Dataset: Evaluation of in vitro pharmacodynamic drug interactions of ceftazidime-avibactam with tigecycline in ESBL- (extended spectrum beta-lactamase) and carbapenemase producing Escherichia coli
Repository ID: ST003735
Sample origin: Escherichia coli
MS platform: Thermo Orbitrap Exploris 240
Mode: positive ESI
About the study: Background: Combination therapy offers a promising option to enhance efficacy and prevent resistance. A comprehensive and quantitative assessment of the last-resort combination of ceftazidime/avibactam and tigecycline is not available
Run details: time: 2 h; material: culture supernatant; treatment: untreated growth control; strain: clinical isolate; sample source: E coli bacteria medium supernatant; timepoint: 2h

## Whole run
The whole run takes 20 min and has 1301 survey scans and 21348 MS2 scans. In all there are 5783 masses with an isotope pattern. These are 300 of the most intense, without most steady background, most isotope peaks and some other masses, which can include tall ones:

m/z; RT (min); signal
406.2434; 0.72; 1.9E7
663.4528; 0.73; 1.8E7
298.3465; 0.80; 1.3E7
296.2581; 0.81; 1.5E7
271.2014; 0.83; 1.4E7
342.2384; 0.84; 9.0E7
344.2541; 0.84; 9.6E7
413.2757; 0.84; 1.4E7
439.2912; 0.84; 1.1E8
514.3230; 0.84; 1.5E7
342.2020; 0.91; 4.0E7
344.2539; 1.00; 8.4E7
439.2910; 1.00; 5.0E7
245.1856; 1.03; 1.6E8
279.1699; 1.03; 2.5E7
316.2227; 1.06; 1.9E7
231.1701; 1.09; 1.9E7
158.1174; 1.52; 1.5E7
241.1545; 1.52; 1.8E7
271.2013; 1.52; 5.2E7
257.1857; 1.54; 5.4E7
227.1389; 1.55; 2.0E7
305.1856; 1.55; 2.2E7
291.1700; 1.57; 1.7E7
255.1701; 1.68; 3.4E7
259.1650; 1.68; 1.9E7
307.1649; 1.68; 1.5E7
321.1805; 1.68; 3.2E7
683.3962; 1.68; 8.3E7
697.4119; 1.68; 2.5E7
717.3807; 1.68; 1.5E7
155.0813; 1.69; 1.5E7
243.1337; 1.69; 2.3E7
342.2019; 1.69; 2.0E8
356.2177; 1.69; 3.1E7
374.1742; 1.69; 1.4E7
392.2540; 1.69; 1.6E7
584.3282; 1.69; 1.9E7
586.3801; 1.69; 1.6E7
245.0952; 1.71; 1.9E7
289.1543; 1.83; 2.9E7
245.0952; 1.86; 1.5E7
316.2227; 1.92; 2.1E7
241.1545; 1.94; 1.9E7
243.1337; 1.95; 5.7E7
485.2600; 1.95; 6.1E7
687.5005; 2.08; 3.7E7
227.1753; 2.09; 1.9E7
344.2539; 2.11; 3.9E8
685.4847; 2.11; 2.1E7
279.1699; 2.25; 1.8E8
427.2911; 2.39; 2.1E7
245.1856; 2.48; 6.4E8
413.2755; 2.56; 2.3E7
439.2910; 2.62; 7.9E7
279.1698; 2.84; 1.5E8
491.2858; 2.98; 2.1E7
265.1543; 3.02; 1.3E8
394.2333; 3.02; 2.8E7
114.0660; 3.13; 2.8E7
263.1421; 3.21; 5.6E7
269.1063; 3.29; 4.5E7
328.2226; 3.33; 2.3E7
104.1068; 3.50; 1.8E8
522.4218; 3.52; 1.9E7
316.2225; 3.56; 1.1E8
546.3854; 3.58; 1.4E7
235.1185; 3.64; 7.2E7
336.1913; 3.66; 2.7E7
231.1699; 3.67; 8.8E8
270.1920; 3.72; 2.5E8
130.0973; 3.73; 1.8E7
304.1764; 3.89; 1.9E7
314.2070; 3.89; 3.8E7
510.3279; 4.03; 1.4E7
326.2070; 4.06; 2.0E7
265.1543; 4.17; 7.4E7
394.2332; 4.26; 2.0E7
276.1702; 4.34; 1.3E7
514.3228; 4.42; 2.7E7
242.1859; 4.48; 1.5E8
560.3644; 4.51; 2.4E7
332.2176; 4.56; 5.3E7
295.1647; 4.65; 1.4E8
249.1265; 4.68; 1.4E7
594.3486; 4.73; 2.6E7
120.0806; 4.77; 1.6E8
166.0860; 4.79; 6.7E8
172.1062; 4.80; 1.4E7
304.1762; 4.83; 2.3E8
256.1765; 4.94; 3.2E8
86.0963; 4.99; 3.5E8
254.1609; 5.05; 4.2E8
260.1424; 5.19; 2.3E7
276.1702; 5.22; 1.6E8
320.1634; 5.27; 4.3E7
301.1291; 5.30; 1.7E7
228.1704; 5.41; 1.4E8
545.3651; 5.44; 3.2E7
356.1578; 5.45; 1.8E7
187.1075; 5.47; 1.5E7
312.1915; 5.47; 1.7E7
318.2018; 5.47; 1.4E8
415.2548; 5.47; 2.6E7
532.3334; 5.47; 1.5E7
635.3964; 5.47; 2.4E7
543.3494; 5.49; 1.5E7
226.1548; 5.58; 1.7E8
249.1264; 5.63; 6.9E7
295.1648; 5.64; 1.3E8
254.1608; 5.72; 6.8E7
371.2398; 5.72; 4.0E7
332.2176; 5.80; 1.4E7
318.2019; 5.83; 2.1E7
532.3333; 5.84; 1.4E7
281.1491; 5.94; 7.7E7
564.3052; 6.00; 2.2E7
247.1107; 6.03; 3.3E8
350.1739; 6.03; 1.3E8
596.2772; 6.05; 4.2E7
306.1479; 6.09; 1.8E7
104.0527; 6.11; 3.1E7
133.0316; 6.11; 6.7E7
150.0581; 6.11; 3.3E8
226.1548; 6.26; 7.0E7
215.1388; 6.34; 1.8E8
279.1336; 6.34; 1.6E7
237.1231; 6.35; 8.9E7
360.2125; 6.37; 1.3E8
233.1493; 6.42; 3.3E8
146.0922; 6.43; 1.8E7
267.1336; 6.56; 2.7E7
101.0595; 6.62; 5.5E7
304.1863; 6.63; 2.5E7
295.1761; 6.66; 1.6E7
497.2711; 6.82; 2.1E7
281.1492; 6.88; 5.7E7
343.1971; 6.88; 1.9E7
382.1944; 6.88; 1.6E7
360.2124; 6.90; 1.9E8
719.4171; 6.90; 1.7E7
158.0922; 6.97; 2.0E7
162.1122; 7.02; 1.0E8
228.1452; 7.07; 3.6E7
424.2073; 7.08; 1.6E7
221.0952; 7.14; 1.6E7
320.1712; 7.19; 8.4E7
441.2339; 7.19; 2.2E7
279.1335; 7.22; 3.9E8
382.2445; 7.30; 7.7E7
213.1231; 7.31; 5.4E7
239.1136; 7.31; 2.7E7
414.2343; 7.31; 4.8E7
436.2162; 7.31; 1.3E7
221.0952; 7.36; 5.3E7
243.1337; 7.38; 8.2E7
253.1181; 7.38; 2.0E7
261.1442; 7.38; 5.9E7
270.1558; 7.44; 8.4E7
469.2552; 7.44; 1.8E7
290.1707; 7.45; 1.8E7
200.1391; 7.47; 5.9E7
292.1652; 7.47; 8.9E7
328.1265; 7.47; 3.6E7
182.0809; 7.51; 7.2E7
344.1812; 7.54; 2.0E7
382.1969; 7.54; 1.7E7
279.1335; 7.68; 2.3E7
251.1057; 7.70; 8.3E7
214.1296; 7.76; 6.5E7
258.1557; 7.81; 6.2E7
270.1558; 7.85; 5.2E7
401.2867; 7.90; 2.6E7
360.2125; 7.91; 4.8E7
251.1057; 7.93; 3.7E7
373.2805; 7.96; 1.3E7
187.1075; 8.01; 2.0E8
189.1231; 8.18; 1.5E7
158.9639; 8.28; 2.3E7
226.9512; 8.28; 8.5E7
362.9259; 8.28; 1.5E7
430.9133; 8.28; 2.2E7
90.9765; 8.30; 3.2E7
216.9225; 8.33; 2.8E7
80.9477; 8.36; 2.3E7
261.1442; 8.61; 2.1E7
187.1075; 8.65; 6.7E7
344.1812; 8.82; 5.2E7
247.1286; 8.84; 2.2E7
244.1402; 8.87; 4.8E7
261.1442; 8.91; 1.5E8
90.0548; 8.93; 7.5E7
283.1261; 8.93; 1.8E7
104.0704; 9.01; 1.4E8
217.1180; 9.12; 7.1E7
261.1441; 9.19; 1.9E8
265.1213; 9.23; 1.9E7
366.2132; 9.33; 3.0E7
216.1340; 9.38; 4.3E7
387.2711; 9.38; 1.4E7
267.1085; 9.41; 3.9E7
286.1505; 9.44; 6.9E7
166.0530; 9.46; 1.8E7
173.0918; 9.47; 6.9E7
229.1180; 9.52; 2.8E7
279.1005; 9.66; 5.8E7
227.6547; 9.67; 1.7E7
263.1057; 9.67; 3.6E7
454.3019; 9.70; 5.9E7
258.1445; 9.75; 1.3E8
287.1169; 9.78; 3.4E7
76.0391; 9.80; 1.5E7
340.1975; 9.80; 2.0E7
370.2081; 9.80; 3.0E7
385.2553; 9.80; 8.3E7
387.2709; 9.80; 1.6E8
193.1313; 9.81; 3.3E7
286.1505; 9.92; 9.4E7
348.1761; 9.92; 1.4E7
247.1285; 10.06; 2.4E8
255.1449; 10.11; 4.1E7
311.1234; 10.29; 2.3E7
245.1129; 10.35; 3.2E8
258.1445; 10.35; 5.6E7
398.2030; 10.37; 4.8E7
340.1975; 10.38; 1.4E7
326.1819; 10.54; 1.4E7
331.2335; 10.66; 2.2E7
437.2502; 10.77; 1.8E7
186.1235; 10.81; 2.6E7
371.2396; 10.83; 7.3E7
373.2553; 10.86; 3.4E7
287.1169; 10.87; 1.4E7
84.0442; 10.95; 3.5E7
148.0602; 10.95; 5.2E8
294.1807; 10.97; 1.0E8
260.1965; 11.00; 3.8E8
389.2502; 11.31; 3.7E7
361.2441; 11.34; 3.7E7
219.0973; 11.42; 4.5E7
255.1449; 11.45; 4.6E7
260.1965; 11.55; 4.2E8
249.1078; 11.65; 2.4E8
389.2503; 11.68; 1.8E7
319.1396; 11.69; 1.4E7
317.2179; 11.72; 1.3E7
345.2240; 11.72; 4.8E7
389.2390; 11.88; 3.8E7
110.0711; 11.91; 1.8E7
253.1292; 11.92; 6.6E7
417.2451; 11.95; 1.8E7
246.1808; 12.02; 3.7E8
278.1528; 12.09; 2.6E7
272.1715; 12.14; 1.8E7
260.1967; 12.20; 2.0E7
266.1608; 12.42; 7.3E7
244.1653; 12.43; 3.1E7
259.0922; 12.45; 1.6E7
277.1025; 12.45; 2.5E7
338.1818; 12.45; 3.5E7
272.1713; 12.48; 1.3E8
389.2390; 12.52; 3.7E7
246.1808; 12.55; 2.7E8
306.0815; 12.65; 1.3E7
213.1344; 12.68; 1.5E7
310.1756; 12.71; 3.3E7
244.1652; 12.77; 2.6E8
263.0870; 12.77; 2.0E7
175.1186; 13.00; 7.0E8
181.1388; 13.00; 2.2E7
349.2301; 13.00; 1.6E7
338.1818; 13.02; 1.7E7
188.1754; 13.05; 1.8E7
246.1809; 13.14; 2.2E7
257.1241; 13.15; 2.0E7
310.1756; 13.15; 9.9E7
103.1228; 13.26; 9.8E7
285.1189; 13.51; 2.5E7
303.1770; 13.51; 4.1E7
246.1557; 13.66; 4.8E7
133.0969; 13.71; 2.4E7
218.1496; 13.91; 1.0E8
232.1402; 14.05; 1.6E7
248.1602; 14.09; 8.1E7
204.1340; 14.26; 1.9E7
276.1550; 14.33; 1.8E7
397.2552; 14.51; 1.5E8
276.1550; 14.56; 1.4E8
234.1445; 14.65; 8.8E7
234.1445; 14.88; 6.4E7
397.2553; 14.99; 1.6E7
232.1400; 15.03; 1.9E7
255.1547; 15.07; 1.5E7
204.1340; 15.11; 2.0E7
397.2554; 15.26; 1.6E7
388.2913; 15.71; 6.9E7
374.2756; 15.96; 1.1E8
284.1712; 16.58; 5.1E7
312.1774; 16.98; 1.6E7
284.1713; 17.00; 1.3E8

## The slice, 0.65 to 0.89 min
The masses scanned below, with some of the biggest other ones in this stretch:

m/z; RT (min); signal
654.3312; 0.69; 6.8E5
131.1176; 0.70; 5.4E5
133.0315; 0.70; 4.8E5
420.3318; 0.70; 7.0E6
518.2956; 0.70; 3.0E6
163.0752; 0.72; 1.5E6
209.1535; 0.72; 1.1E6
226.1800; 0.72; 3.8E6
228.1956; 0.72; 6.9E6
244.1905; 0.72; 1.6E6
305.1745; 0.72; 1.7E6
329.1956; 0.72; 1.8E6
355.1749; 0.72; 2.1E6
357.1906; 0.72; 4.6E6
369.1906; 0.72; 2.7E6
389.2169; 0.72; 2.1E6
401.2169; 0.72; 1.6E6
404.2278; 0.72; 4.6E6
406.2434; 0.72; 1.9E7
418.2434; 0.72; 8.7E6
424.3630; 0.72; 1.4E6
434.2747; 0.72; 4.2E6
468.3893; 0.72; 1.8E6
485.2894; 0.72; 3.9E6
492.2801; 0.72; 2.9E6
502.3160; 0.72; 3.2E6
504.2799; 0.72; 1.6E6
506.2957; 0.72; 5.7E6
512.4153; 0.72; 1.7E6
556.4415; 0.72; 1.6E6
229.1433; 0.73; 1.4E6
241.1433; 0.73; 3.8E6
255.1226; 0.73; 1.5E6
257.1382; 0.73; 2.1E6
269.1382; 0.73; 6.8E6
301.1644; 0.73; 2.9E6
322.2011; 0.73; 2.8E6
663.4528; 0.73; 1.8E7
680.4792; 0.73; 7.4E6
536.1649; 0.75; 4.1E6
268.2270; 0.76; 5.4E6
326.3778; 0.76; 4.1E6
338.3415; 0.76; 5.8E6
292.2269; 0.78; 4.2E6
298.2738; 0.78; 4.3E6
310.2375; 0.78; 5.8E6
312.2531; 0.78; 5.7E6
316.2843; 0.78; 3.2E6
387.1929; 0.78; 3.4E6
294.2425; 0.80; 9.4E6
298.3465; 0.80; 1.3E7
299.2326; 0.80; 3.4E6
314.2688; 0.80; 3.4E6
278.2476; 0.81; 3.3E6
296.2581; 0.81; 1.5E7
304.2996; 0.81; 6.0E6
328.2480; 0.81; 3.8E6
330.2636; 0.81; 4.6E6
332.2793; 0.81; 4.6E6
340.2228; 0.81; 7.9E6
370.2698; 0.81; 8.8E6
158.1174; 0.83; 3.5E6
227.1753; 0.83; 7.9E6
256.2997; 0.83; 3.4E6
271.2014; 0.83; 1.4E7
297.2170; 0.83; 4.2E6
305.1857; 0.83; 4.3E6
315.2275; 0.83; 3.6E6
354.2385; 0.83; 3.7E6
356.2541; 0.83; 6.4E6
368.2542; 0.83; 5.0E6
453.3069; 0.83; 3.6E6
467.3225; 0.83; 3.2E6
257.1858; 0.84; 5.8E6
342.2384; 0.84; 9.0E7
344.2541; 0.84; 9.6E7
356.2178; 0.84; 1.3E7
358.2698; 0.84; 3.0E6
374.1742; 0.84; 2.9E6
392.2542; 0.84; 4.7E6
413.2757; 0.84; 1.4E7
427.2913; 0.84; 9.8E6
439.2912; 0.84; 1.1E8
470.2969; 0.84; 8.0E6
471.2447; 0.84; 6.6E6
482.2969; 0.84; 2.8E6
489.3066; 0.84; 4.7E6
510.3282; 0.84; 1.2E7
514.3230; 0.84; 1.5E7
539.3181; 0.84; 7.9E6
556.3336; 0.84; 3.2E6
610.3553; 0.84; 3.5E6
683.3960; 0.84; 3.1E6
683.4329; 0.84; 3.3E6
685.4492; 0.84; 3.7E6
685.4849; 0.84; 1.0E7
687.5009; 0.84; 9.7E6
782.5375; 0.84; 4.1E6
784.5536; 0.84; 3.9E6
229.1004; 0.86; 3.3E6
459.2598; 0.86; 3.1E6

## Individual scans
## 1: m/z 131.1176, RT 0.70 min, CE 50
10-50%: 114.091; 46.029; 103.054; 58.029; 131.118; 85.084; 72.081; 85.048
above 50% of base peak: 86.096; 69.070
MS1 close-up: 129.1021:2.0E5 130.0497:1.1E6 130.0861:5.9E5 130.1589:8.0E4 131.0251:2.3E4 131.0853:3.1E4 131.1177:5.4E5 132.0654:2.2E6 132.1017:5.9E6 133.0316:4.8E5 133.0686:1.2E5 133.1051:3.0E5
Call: Likely formula C6H14N2O ([M+H]+, ion C6H15N2O+). Confidence 0.97. Likely class: Carboxylic acids and derivatives.
Chance of each structure for C6H14N2O [M+H]+: N-(5-aminopentyl)formamide, NCCCCCNC=O, p=0.45; none of these, p=0.55
Assigned peaks: 131.118 C6H15N2O+ (precursor); 114.091 C6H12NO+ loss of NH3; 86.096 C5H12N+ loss of CH3NO; 72.081 C4H10N+ loss of C2H5NO; 69.070 C5H9+ loss of CH6N2O; 58.029 C2H4NO+ loss of C4H11N; 46.029 CH4NO+ loss of C5H11N

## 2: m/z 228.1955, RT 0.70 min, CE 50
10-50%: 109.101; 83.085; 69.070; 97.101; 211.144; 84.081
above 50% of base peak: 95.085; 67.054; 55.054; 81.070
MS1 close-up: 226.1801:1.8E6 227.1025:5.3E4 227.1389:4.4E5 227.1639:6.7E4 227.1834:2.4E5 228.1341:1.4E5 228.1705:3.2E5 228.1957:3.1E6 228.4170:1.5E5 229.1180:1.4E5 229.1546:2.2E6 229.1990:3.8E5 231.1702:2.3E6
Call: Likely formula C13H25NO2 ([M+H]+, ion C13H26NO2+). Confidence 0.91.
Chance of each structure for C13H25NO2 [M+H]+: 13-aminotridec-8-enoic acid, NCCCCC=CCCCCCCC(=O)O, p=0.29; 2-aminotridec-12-enoic acid, C=CCCCCCCCCCC(N)C(=O)O, p=0.04; 12-oxotridecanamide, CC(=O)CCCCCCCCCCC(N)=O, p=0.03; none of these, p=0.64
Assigned peaks: 109.101 C8H13+; 97.101 C7H13+; 95.085 C7H11+; 84.081 C5H10N+; 83.085 C6H11+; 81.070 C6H9+; 69.070 C5H9+; 67.054 C5H7+; 55.054 C4H7+

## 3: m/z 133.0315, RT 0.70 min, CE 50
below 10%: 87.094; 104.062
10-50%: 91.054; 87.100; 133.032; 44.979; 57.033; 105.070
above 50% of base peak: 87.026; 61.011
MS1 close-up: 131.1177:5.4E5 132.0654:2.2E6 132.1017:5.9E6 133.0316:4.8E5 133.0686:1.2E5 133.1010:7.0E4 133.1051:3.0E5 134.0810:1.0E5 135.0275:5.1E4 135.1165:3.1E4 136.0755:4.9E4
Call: Likely formula C5H8O2S ([M+H]+, ion C5H9O2S+). Confidence 0.71. The spectrum may be mixed.
Chance of each structure for C5H8O2S [M+H]+: 3-methylsulfanyloxolan-2-one, CSC1CCOC1=O, p=0.18; none of these, p=0.82
Assigned peaks: 133.032 C5H9O2S+ (precursor); 87.026 C4H7S+ loss of CH2O2; 61.011 C2H5S+ loss of C3H4O2; 57.033 C3H5O+ loss of C2H4OS; 44.979 CHS+ loss of C4H8O2

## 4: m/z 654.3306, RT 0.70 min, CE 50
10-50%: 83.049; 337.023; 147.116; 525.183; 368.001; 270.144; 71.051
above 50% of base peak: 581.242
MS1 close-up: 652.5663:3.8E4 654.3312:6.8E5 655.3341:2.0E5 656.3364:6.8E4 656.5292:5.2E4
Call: Tentatively CC(C)(C)c1ccc(OP2(=O)OCC3(CO2)COP(=O)(Oc2ccc(C(C)(C)C)cc2C(C)(C)C)OC3)c(C(C)(C)C)c1 (C33H50O8P2, [M+NH4]+). A better scan would help confirm this. Confidence 0.60.
Chance of each structure for C33H50O8P2 [M+NH4]+: CC(C)(C)c1ccc(OP2(=O)OCC3(CO2)COP(=O)(Oc2ccc(C(C)(C)C)cc2C(C)(C)C)OC3)c(C(C)(C)C)c1, p=0.60; none of these, p=0.40
Assigned peaks: 581.242 C29H43O8P2+ loss of C4H11N; 337.023 C11H15O8P2+; 147.116 C11H15+; 83.049 C5H7O+

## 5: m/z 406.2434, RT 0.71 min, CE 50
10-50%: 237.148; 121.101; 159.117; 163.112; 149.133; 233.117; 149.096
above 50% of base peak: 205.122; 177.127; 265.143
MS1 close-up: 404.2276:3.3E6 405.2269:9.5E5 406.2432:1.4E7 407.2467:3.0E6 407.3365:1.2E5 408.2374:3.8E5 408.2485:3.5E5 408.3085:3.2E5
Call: Likely formula C19H32O8 ([M+NH4]+, ion C19H36NO8+). Confidence 0.76.
Assigned peaks: 205.122 C13H17O2+; 177.127 C12H17O+; 163.112 C11H15O+; 159.117 C12H15+; 149.133 C11H17+; 149.096 C10H13O+; 121.101 C9H13+

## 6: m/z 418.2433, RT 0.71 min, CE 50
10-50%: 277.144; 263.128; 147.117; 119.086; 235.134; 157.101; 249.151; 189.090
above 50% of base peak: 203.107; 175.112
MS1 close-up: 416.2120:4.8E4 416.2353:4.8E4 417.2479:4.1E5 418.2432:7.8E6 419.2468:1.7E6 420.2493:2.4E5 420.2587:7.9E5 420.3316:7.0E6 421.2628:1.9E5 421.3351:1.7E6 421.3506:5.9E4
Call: Likely formula C20H32O8 ([M+NH4]+, ion C20H36NO8+). Confidence 0.80.
Assigned peaks: 203.107 C13H15O2+; 189.090 C12H13O2+; 175.112 C12H15O+; 157.101 C12H13+; 147.117 C11H15+; 119.086 C9H11+

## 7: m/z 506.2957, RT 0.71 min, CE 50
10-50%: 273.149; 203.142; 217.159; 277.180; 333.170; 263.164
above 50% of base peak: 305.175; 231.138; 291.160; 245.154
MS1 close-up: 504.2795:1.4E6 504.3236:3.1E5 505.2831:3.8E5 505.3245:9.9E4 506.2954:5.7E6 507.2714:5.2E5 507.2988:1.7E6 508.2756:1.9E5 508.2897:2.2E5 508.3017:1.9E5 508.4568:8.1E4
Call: Ion formula probably C24H44NO10+. The call may need more than this one scan. Confidence 0.62.
Assigned peaks: 277.180 C17H25O3+; 273.149 C17H21O3+; 263.164 C16H23O3+; 245.154 C16H21O2+; 231.138 C15H19O2+; 217.159 C15H21O+; 203.142 C14H19O+

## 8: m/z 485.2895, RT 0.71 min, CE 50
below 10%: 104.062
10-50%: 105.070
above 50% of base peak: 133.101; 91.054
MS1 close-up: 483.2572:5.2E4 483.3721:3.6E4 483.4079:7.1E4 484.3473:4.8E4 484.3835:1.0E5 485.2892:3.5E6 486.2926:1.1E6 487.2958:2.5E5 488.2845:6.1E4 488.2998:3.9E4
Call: Likely CCCc1ccc(C2OC(C(O)CO)C3OC(c4ccc(CCC)cc4)OC(CCC)C3O2)cc1 (C29H40O6, [M+H]+). Confidence 0.87.
Chance of each structure for C29H40O6 [M+H]+: CCCc1ccc(C2OC(C(O)CO)C3OC(c4ccc(CCC)cc4)OC(CCC)C3O2)cc1, p=0.87; none of these, p=0.13
Assigned peaks: 133.101 C10H13+; 105.070 C8H9+; 91.054 C7H7+ benzyl/tropylium

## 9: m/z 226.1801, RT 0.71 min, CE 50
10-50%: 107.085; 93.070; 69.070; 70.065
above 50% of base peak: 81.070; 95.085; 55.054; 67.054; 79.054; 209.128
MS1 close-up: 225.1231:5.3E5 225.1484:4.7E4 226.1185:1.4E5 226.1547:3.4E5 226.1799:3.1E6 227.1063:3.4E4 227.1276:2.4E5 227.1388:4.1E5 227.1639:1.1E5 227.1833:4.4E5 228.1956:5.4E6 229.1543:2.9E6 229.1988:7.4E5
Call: Composition C13H24NO2+; not identified further. Confidence 1.00.
Assigned peaks: 107.085 C8H11+; 95.085 C7H11+; 93.070 C7H9+; 81.070 C6H9+; 79.054 C6H7+; 70.065 C4H8N+; 69.070 C5H9+; 67.054 C5H7+; 55.054 C4H7+

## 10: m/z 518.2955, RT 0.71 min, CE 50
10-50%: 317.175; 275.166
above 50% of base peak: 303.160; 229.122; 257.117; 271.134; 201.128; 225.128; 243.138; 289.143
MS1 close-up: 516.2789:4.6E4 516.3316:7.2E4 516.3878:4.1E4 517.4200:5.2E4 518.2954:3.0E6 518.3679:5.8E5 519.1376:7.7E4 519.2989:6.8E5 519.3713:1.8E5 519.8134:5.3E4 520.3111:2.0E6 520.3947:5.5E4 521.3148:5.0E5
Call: Ion formula probably C25H44NO10+. Confidence 0.51.
Assigned peaks: 275.166 C20H21N+•; 257.117 C16H17O3+; 243.138 C16H19O2+; 229.122 C15H17O2+; 201.128 C14H17O+

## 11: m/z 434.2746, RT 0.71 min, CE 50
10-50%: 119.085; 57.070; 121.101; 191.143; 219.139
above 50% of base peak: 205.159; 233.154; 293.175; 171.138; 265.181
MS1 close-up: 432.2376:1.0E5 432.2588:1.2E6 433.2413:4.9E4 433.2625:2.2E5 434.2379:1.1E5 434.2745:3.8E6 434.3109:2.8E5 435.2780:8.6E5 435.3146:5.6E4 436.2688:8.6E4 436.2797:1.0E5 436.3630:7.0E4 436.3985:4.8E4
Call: Small ions: 171.138 C10H19O2+, 121.101 C9H13+, 119.085 C9H11+, 57.070 C4H9+. Formula: undetermined. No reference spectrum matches.

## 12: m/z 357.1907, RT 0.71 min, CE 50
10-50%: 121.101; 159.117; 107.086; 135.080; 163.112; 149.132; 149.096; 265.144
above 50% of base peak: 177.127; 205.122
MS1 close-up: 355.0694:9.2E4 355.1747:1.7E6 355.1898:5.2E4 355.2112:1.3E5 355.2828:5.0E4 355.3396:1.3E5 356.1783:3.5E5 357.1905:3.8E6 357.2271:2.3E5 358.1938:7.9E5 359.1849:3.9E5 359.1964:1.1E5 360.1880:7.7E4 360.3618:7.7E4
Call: Likely formula C18H28O7 ([M+H]+, ion C18H29O7+). Confidence 0.94.
Assigned peaks: 265.144 C15H21O4+ loss of C3H8O3; 205.122 C13H17O2+; 177.127 C12H17O+; 163.112 C11H15O+; 159.117 C12H15+; 149.132 C11H17+; 149.096 C10H13O+; 135.080 C9H11O+; 121.101 C9H13+; 107.086 C8H11+

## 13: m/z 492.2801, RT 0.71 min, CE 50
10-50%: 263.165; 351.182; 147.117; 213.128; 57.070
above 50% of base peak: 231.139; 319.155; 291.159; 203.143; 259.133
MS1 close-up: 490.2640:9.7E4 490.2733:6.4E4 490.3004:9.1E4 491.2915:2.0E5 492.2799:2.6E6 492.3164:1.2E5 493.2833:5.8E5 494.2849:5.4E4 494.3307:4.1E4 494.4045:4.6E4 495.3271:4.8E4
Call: Small ions: 57.070 C4H9+. Formula: undetermined. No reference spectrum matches.

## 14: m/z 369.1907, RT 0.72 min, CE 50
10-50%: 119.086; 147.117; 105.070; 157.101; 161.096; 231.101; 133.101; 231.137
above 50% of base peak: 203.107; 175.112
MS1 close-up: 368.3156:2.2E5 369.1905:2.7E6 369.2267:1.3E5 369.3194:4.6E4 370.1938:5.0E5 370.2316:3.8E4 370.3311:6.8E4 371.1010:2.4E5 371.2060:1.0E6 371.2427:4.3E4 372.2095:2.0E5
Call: Likely formula C19H28O7 ([M+H]+, ion C19H29O7+). Confidence 0.93.
Assigned peaks: 231.137 C15H19O2+; 203.107 C13H15O2+; 175.112 C12H15O+; 161.096 C11H13O+; 157.101 C12H13+; 147.117 C11H15+; 133.101 C10H13+; 119.086 C9H11+; 105.070 C8H9+

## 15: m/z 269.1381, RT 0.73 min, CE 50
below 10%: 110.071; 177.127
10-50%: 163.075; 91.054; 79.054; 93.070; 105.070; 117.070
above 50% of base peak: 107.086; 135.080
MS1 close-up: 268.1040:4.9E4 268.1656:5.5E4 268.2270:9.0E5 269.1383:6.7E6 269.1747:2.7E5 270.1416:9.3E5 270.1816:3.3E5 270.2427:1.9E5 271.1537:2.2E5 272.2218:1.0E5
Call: Composition C14H21O5+; not identified further. Confidence 1.00.
Assigned peaks: 177.127 C12H17O+ loss of C2H4O4; 163.075 C10H11O2+; 135.080 C9H11O+; 117.070 C9H9+; 107.086 C8H11+; 105.070 C8H9+; 93.070 C7H9+; 91.054 C7H7+; 79.054 C6H7+

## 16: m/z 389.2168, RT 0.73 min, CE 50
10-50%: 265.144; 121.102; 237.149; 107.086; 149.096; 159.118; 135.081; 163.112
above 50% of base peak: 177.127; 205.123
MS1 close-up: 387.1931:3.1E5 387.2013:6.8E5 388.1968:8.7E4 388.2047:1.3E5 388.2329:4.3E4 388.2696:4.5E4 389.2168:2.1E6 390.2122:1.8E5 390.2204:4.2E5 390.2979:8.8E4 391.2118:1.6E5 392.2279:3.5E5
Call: Elutes with scan 5, and the two masses fit one molecule, C19H32O8, as [M+NH4]+ there and [M+H]+ here. That would make the ion C19H33O8+.
Assigned peaks: 237.149 C14H21O3+; 205.123 C13H17O2+; 177.127 C12H17O+; 163.112 C11H15O+; 149.096 C10H13O+; 135.081 C9H11O+; 121.102 C9H13+; 107.086 C8H11+

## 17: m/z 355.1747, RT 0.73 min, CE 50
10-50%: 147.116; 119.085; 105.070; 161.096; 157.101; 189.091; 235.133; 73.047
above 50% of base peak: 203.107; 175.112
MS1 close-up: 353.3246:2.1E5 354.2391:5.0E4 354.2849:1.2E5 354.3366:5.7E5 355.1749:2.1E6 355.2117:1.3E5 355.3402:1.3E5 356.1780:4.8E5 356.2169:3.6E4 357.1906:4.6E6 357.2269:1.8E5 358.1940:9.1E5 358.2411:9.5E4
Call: Likely formula C18H26O7 ([M+H]+, ion C18H27O7+). Confidence 0.96.
Assigned peaks: 235.133 C14H19O3+; 203.107 C13H15O2+; 189.091 C12H13O2+; 175.112 C12H15O+; 161.096 C11H13O+; 157.101 C12H13+; 147.116 C11H15+; 119.085 C9H11+; 105.070 C8H9+

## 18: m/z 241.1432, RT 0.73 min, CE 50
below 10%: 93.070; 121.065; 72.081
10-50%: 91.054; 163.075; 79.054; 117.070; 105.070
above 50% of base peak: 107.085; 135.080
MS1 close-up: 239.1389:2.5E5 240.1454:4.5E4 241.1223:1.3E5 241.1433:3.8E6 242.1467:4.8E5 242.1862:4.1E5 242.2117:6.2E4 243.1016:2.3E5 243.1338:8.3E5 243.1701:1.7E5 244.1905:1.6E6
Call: Likely formula C13H20O4 ([M+H]+, ion C13H21O4+). Confidence 0.97.
Chance of each structure for C13H20O4 [M+H]+: CCOC(=O)C(C)=CC1C(C(=O)OC)C1(C)C, p=0.12; 1-O-ethyl 9-O-methyl (2E,7E)-2-methylnona-2,7-dienedioate, CCOC(=O)C(C)=CCCCC=CC(=O)OC, p=0.06; CCOC(=O)C1C(C=C(C)C(=O)OC)C1(C)C, p=0.05; CCOC(=O)C(C)=CC=CCC(C)C(=O)OC, p=0.04; none of these, p=0.73
Assigned peaks: 163.075 C10H11O2+; 135.080 C9H11O+; 121.065 C8H9O+; 117.070 C9H9+; 107.085 C8H11+; 105.070 C8H9+; 93.070 C7H9+; 91.054 C7H7+; 79.054 C6H7+

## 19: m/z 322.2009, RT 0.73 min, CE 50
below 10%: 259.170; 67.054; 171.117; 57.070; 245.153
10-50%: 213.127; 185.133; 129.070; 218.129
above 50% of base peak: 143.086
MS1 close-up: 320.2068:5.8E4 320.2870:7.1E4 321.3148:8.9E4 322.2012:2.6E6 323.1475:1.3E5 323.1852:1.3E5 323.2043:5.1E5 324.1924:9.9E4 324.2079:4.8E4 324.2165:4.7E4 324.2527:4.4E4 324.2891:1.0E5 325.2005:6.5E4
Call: Likely formula C18H24O4 ([M+NH4]+, ion C18H28NO4+). Confidence 0.93.
Assigned peaks: 259.170 C17H23O2+ loss of CH5NO2; 245.153 C16H21O2+ loss of C2H7NO2; 218.129 C14H18O2+•; 213.127 C15H17O+; 185.133 C14H17+; 171.117 C13H15+; 143.086 C11H11+; 129.070 C10H9+; 67.054 C5H7+; 57.070 C4H9+

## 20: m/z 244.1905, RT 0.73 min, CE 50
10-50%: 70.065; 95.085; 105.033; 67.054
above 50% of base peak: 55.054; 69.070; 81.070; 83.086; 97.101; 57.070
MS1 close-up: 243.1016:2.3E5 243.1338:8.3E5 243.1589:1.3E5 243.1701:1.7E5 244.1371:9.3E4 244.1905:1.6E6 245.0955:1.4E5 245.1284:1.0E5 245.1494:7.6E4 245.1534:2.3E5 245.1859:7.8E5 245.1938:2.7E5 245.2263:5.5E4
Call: Likely formula C13H25NO3 ([M+H]+, ion C13H26NO3+). Confidence 0.89.
Assigned peaks: 105.033 C7H5O+; 97.101 C7H13+; 95.085 C7H11+; 83.086 C6H11+; 81.070 C6H9+; 70.065 C4H8N+; 69.070 C5H9+; 67.054 C5H7+; 57.070 C4H9+; 55.054 C4H7+

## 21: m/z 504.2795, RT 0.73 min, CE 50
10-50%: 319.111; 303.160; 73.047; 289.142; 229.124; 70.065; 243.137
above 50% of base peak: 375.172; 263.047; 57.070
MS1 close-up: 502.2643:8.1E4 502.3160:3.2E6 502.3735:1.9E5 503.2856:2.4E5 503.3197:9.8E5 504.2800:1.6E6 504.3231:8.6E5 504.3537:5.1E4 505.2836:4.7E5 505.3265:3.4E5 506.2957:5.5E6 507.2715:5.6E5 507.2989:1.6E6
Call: Small ions: 70.065 C4H8N+, 57.070 C4H9+. Formula: undetermined. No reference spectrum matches.

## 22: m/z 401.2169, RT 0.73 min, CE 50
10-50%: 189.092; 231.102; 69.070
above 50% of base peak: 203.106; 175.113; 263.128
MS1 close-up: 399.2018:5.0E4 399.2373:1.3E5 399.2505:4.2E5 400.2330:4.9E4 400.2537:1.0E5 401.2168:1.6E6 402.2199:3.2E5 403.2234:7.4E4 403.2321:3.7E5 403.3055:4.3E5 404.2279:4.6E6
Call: Comes out with scan 6, and the two masses fit one molecule, C20H32O8, as [M+NH4]+ there and [M+H]+ here. That would make the ion C20H33O8+.

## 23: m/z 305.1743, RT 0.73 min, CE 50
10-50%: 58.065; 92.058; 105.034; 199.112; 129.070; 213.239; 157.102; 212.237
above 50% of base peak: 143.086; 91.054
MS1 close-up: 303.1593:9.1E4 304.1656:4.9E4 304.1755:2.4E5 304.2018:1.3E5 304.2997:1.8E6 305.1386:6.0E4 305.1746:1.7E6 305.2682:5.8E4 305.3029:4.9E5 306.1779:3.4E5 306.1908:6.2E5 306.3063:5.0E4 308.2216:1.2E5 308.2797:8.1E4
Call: Likely formula C18H24O4 ([M+H]+, ion C18H25O4+). Confidence 0.84.
Assigned peaks: 199.112 C14H15O+; 157.102 C12H13+; 143.086 C11H11+; 129.070 C10H9+; 105.034 C7H5O+; 91.054 C7H7+

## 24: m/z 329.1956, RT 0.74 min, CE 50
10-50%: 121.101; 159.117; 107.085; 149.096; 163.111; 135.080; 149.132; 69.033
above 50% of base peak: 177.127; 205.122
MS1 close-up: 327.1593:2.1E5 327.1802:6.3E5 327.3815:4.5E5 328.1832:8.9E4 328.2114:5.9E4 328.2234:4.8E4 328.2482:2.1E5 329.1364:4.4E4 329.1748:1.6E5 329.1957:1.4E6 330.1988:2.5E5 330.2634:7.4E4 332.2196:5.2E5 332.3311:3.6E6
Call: Likely formula C17H28O6 ([M+H]+, ion C17H29O6+). Confidence 0.94.
Assigned peaks: 177.127 C12H17O+; 163.111 C11H15O+; 159.117 C12H15+; 149.132 C11H17+; 149.096 C10H13O+; 135.080 C9H11O+; 121.101 C9H13+; 107.085 C8H11+; 69.033 C4H5O+

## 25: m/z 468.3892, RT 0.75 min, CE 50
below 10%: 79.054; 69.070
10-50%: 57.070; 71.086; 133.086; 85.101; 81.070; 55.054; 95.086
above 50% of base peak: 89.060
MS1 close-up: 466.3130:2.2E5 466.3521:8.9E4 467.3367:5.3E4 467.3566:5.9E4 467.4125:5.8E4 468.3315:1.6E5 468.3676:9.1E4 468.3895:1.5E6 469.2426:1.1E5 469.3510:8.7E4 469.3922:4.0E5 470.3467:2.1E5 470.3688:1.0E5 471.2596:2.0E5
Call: Likely formula C24H50O7 ([M+NH4]+, ion C24H54NO7+). Confidence 0.76.
Chance of each structure for C24H50O7 [M+NH4]+: Hexaethylene glycol monododecyl ether, CCCCCCCCCCCCOCCOCCOCCOCCOCCOCCO, p=0.49; none of these, p=0.51
Assigned peaks: 95.086 C7H11+; 85.101 C6H13+; 81.070 C6H9+; 79.054 C6H7+; 71.086 C5H11+; 69.070 C5H9+; 57.070 C4H9+; 55.054 C4H7+

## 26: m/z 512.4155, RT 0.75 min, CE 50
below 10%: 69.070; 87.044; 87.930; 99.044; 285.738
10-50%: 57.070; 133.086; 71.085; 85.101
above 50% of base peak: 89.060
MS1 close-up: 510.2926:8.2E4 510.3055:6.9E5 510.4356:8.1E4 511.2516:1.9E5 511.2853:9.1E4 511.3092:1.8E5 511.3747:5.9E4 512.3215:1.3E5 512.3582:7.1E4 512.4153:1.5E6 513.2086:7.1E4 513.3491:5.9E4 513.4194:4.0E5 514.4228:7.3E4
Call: Tentatively Dodecylheptaglycol, CCCCCCCCCCCCOCCOCCOCCOCCOCCOCCOCCO or a related isomer (C26H54O8, [M+NH4]+). Confidence 0.52. Likely class: Organooxygen compounds.
Assigned peaks: 133.086 C6H13O3+; 99.044 C5H7O2+; 89.060 C4H9O2+; 87.044 C4H7O2+; 85.101 C6H13+; 71.085 C5H11+; 69.070 C5H9+; 57.070 C4H9+

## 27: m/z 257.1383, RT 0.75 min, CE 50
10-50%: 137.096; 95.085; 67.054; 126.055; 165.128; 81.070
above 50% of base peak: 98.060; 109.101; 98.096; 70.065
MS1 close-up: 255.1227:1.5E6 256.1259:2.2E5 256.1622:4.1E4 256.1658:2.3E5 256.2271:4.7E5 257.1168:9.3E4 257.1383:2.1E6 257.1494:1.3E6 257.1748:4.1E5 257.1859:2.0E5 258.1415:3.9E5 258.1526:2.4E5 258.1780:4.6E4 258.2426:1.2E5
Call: Precursor loses C6H10O5 to 95.085. Small ions: 165.128 C11H17O+, 137.096 C9H13O+, 109.101 C8H13+, 98.096 C6H12N+, 98.060 C5H8NO+, 95.085 C7H11+, 81.070 C6H9+, 70.065 C4H8N+, 67.054 C5H7+. Formula: undetermined. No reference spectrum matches.

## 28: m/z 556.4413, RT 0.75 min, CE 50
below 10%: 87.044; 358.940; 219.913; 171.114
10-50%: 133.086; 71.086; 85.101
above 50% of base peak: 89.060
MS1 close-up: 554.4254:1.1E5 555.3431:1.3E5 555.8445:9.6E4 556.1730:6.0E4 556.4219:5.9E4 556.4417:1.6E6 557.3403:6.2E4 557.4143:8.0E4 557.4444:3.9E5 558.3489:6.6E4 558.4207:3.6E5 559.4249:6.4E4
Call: Likely Octaethylene glycol monododecyl ether, CCCCCCCCCCCCOCCOCCOCCOCCOCCOCCOCCOCCO or a close isomer (C28H58O9, [M+NH4]+). Confidence 0.72. Likely class: Organooxygen compounds.
Assigned peaks: 133.086 C6H13O3+; 89.060 C4H9O2+; 87.044 C4H7O2+; 85.101 C6H13+; 71.086 C5H11+

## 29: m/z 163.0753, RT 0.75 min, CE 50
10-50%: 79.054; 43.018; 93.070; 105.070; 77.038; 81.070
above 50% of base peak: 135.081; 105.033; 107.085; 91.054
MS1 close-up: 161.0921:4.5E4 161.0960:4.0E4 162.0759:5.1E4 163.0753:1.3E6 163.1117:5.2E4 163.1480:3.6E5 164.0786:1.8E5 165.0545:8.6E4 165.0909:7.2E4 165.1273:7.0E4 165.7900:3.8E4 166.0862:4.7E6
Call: Comes out with scan 18, which has this ion among its fragments, so it may be a piece broken off in the ion source. Going by this scan only: Composition C10H11O2+; not identified further. May be an in-source fragment. Confidence 0.95.
Assigned peaks: 135.081 C9H11O+ loss of CO; 107.085 C8H11+ loss of C2O2; 105.070 C8H9+ loss of C2H2O2; 105.033 C7H5O+ loss of C3H6O; 93.070 C7H9+ loss of C3H2O2; 91.054 C7H7+ loss of C3H4O2; 81.070 C6H9+ loss of C4H2O2; 79.054 C6H7+ loss of C4H4O2; 77.038 C6H5+ loss of C4H6O2; 43.018 C2H3O+

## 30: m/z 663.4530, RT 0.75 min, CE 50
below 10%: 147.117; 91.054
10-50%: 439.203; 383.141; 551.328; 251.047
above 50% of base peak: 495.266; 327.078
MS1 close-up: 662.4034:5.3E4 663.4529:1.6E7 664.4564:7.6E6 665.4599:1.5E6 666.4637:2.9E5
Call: Formula candidates: C42H64O4P+, score 0.73. The first would be C42H63O4P as [M+H]+. Assuming C42H64O4P+: assigned product ions: 551.328 C34H48O4P+, 495.266 C30H40O4P+, 439.203 C26H32O4P+, 383.141 C22H24O4P+, 327.078 C18H16O4P+, 251.047 C12H12O4P+, 147.117 C11H15+, 91.054 C7H7+. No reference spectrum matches.

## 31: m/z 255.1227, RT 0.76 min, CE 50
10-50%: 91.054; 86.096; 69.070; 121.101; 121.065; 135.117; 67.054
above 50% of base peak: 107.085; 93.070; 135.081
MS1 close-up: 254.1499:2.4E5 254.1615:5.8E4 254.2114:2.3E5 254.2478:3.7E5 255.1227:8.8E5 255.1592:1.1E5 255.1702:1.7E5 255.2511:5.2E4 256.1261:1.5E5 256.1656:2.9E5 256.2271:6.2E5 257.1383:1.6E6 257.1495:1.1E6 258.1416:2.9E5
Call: Precursor loses C6H10O5 to 93.070. Small ions: 135.117 C10H15+, 135.081 C9H11O+, 121.101 C9H13+, 121.065 C8H9O+, 107.085 C8H11+, 93.070 C7H9+, 91.054 C7H7+, 86.096 C5H12N+, 69.070 C5H9+, 67.054 C5H7+. Formula: undetermined. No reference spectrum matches.

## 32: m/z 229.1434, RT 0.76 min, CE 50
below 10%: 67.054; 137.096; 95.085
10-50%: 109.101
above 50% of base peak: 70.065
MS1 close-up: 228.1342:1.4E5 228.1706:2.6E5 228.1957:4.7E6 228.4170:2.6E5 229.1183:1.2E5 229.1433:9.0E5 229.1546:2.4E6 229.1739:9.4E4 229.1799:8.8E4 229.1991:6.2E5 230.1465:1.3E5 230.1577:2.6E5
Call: Small ions: 137.096 C9H13O+, 109.101 C8H13+, 70.065 C4H8N+, 67.054 C5H7+. Formula: undetermined. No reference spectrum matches. The spectrum may be mixed.

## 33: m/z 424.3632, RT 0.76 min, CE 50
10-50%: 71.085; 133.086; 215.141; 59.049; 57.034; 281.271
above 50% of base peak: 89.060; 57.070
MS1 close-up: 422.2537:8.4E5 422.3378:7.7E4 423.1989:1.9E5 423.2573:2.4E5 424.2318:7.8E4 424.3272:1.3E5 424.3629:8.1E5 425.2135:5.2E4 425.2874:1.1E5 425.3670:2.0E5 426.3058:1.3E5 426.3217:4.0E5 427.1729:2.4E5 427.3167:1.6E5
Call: Tentatively Laureth-5, CCCCCCCCCCCCOCCOCCOCCOCCOCCO or a related isomer (C22H46O6, [M+NH4]+). Confidence 0.54. Likely class: Organooxygen compounds.
Assigned peaks: 71.085 C5H11+; 59.049 C3H7O+; 57.070 C4H9+; 57.034 C3H5O+

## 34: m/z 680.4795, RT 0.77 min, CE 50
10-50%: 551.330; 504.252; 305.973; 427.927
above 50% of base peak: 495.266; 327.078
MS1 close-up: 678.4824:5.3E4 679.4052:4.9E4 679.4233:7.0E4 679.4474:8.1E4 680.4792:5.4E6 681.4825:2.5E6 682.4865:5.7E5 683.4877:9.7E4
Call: Composition C42H67NO4P+; not identified further. Another ion of the same compound would help confirm this. Confidence 0.95.
Assigned peaks: 495.266 C30H40O4P+; 327.078 C18H16O4P+

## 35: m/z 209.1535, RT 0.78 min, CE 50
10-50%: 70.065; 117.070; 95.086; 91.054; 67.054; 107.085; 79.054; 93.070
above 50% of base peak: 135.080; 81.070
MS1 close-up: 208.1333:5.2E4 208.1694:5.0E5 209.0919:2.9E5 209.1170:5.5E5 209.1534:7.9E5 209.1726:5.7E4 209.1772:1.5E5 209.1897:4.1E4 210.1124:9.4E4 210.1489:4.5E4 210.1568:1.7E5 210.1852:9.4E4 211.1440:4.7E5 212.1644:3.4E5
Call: Small ions: 135.080 C9H11O+, 107.085 C8H11+, 95.086 C7H11+, 93.070 C7H9+, 91.054 C7H7+, 81.070 C6H9+, 79.054 C6H7+, 67.054 C5H7+. Formula: undetermined. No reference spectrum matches. The spectrum may be mixed.

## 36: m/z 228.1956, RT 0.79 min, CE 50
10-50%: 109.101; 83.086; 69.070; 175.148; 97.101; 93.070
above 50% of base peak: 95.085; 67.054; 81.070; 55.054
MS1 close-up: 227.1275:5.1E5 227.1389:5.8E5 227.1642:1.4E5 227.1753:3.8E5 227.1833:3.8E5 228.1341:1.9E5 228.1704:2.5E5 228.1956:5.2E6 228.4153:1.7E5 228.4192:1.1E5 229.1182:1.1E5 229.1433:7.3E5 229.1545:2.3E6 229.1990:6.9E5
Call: Composition C13H26NO2+; not identified further. Confidence 1.00.
Assigned peaks: 175.148 C13H19+ loss of 2 H2O + NH3; 109.101 C8H13+; 97.101 C7H13+; 95.085 C7H11+; 93.070 C7H9+; 83.086 C6H11+; 81.070 C6H9+; 69.070 C5H9+; 67.054 C5H7+; 55.054 C4H7+

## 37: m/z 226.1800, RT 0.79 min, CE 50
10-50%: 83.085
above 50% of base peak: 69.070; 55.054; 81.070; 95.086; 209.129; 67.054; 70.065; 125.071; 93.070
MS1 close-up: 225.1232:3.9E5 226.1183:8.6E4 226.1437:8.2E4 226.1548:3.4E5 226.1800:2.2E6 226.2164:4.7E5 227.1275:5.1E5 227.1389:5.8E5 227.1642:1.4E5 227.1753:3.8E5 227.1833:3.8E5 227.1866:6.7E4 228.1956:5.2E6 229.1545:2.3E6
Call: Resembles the [M+H-H2O]+ spectrum of FA 13:1;O2 (m/z 227.1642); the precursor differs by +HN -O. That gives C13H24NO2+. The scaffold is a hypothesis.
Assigned peaks: 95.086 C7H11+; 93.070 C7H9+; 83.085 C6H11+; 81.070 C6H9+; 70.065 C4H8N+; 69.070 C5H9+; 67.054 C5H7+; 55.054 C4H7+

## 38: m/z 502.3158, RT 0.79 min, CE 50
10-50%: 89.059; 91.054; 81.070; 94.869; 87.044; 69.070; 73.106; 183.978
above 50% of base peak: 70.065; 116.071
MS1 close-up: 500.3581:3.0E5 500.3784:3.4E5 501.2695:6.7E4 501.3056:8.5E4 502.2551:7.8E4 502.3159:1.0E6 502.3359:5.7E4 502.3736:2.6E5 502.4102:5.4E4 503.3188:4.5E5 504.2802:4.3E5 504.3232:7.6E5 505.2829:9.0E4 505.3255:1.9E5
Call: Appears at about the same time as scan 8, and together they fit one molecule, C29H40O6, as [M+H]+ there and [M+NH4]+ here. That would make the ion C29H44NO6+.
Assigned peaks: 91.054 C7H7+; 87.044 C4H7O2+; 81.070 C6H9+; 69.070 C5H9+

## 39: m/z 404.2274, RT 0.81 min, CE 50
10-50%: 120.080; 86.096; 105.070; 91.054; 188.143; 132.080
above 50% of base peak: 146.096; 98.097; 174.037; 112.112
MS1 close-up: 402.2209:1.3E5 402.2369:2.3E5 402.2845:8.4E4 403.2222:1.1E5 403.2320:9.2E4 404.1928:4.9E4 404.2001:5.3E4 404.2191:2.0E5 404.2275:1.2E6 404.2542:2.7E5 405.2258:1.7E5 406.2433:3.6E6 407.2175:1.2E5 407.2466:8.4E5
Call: Small ions: 146.096 C10H12N+, 132.080 C9H10N+, 112.112 C7H14N+, 98.097 C6H12N+, 91.054 C7H7+, 86.096 C5H12N+. Formula: undetermined. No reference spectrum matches.

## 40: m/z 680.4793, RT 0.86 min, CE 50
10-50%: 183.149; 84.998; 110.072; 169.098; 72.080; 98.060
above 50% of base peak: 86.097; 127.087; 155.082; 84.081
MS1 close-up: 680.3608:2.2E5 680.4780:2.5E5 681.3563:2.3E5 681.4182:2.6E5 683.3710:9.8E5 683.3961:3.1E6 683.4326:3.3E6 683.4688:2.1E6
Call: Ion formula probably C42H67NO4P+. A better scan would help confirm this.

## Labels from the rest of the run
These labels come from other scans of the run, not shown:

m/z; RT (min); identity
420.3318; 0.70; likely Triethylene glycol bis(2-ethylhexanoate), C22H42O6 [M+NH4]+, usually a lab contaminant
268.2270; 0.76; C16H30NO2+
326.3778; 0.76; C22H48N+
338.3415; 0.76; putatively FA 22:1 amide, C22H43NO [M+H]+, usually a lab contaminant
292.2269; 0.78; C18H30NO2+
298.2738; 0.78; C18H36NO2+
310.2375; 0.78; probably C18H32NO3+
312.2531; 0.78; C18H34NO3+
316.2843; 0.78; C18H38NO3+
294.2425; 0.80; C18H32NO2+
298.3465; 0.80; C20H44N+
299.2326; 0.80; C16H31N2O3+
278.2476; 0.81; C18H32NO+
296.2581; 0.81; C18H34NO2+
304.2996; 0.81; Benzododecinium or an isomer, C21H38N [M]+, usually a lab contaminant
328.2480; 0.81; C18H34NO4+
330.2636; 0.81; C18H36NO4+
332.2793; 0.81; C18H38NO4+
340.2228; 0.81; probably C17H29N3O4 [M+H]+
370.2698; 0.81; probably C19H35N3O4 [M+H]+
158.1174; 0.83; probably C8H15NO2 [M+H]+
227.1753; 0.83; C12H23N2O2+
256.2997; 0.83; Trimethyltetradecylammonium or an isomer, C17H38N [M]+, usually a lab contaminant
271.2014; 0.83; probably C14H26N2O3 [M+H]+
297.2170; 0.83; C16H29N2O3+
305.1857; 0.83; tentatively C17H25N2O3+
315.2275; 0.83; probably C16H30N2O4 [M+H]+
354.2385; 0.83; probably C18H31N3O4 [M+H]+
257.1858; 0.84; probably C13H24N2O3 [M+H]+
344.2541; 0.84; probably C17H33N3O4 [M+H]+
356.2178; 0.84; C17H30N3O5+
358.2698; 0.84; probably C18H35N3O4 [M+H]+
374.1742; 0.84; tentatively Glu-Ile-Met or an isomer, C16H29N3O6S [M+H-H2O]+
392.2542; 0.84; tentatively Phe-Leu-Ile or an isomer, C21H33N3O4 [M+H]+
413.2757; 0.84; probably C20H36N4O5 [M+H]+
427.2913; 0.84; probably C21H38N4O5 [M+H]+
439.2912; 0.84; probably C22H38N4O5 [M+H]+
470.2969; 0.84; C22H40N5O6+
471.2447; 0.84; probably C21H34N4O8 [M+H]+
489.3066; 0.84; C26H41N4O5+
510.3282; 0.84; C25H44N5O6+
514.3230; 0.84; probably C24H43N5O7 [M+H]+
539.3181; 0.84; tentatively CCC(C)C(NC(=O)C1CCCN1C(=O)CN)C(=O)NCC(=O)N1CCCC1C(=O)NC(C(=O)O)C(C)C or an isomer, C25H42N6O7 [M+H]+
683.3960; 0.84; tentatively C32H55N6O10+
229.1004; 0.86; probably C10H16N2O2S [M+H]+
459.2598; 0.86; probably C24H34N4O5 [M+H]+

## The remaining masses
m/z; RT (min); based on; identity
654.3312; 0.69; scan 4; tentatively CC(C)(C)c1ccc(OP2(=O)OCC3(CO2)COP(=O)(Oc2ccc(C(C)(C)C)cc2C(C)(C)C)OC3)c(C(C)(C)C)c1, C33H50O8P2 [M+NH4]+, usually a lab contaminant
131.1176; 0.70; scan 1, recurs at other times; probably C6H14N2O [M+H]+ (perhaps background, or a peak's tail)
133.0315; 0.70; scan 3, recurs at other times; probably C5H8O2S [M+H]+ (the spectrum may be mixed) (perhaps background, or a peak's tail)
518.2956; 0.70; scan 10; tentatively C25H44NO10+
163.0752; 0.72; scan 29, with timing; C10H11O2+, probably an in-source fragment of the molecule that gives 241.1433 (C13H20O4)
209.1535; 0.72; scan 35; no label
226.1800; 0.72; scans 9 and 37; C13H24NO2+
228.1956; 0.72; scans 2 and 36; probably C13H25NO2 [M+H]+
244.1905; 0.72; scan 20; probably C13H25NO3 [M+H]+
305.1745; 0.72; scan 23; probably C18H24O4 [M+H]+
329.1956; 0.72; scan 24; probably C17H28O6 [M+H]+
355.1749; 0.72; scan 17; probably C18H26O7 [M+H]+
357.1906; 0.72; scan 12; probably C18H28O7 [M+H]+
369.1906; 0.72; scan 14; probably C19H28O7 [M+H]+
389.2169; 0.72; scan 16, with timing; probably [M+H]+ of the molecule that gives 406.2434 (C19H32O8)
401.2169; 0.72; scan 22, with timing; probably [M+H]+ of the molecule that gives 418.2434 (C20H32O8)
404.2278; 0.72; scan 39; no label
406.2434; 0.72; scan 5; probably C19H32O8 [M+NH4]+
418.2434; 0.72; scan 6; probably C20H32O8 [M+NH4]+
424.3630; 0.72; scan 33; tentatively Laureth-5 or an isomer, C22H46O6 [M+NH4]+, usually a lab contaminant
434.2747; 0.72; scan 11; no label
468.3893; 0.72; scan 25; probably C24H50O7 [M+NH4]+
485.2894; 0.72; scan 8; likely CCCc1ccc(C2OC(C(O)CO)C3OC(c4ccc(CCC)cc4)OC(CCC)C3O2)cc1, C29H40O6 [M+H]+
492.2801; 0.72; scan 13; no label
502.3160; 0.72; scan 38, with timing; probably [M+NH4]+ of the molecule that gives 485.2894 (C29H40O6)
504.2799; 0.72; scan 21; no label
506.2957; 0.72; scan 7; tentatively C24H44NO10+
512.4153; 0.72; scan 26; tentatively Dodecylheptaglycol or an isomer, C26H54O8 [M+NH4]+, usually a lab contaminant
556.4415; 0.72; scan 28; likely Octaethylene glycol monododecyl ether or an isomer, C28H58O9 [M+NH4]+, usually a lab contaminant
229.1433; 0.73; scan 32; no label
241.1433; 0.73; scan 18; probably C13H20O4 [M+H]+
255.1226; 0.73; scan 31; no label
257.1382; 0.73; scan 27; no label
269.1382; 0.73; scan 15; C14H21O5+
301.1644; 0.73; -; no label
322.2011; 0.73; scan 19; probably C18H24O4 [M+NH4]+
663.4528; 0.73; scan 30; no label
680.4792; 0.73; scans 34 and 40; probably C42H67NO4P+
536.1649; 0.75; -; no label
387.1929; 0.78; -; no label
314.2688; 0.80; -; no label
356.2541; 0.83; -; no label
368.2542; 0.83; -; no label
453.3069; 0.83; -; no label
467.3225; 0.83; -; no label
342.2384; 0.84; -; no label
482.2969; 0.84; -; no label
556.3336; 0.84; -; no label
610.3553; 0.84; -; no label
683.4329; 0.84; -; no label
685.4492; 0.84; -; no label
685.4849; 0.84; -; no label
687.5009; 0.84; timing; probably [2M+H]+ of the molecule that gives 344.2541 (C17H33N3O4)
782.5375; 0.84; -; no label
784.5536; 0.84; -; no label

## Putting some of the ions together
- At 0.72 min, 2 masses probably come from one molecule, likely CCCc1ccc(C2OC(C(O)CO)C3OC(c4ccc(CCC)cc4)OC(CCC)C3O2)cc1 (C29H40O6): 485.2894 [M+H]+ and 502.3160 [M+NH4]+.
- At 0.72 min, 2 masses probably come from one molecule, C19H32O8: 406.2434 [M+NH4]+ and 389.2169 [M+H]+.
- At 0.72 min, 2 masses probably come from one molecule, C20H32O8: 418.2434 [M+NH4]+ and 401.2169 [M+H]+.
- At 0.73 min, 2 masses probably come from one molecule, C13H20O4: 241.1433 [M+H]+ and 163.0752 fragment.
- At 0.84 min, 2 masses probably come from one molecule, C17H33N3O4: 344.2541 [M+H]+ and 687.5009 [2M+H]+.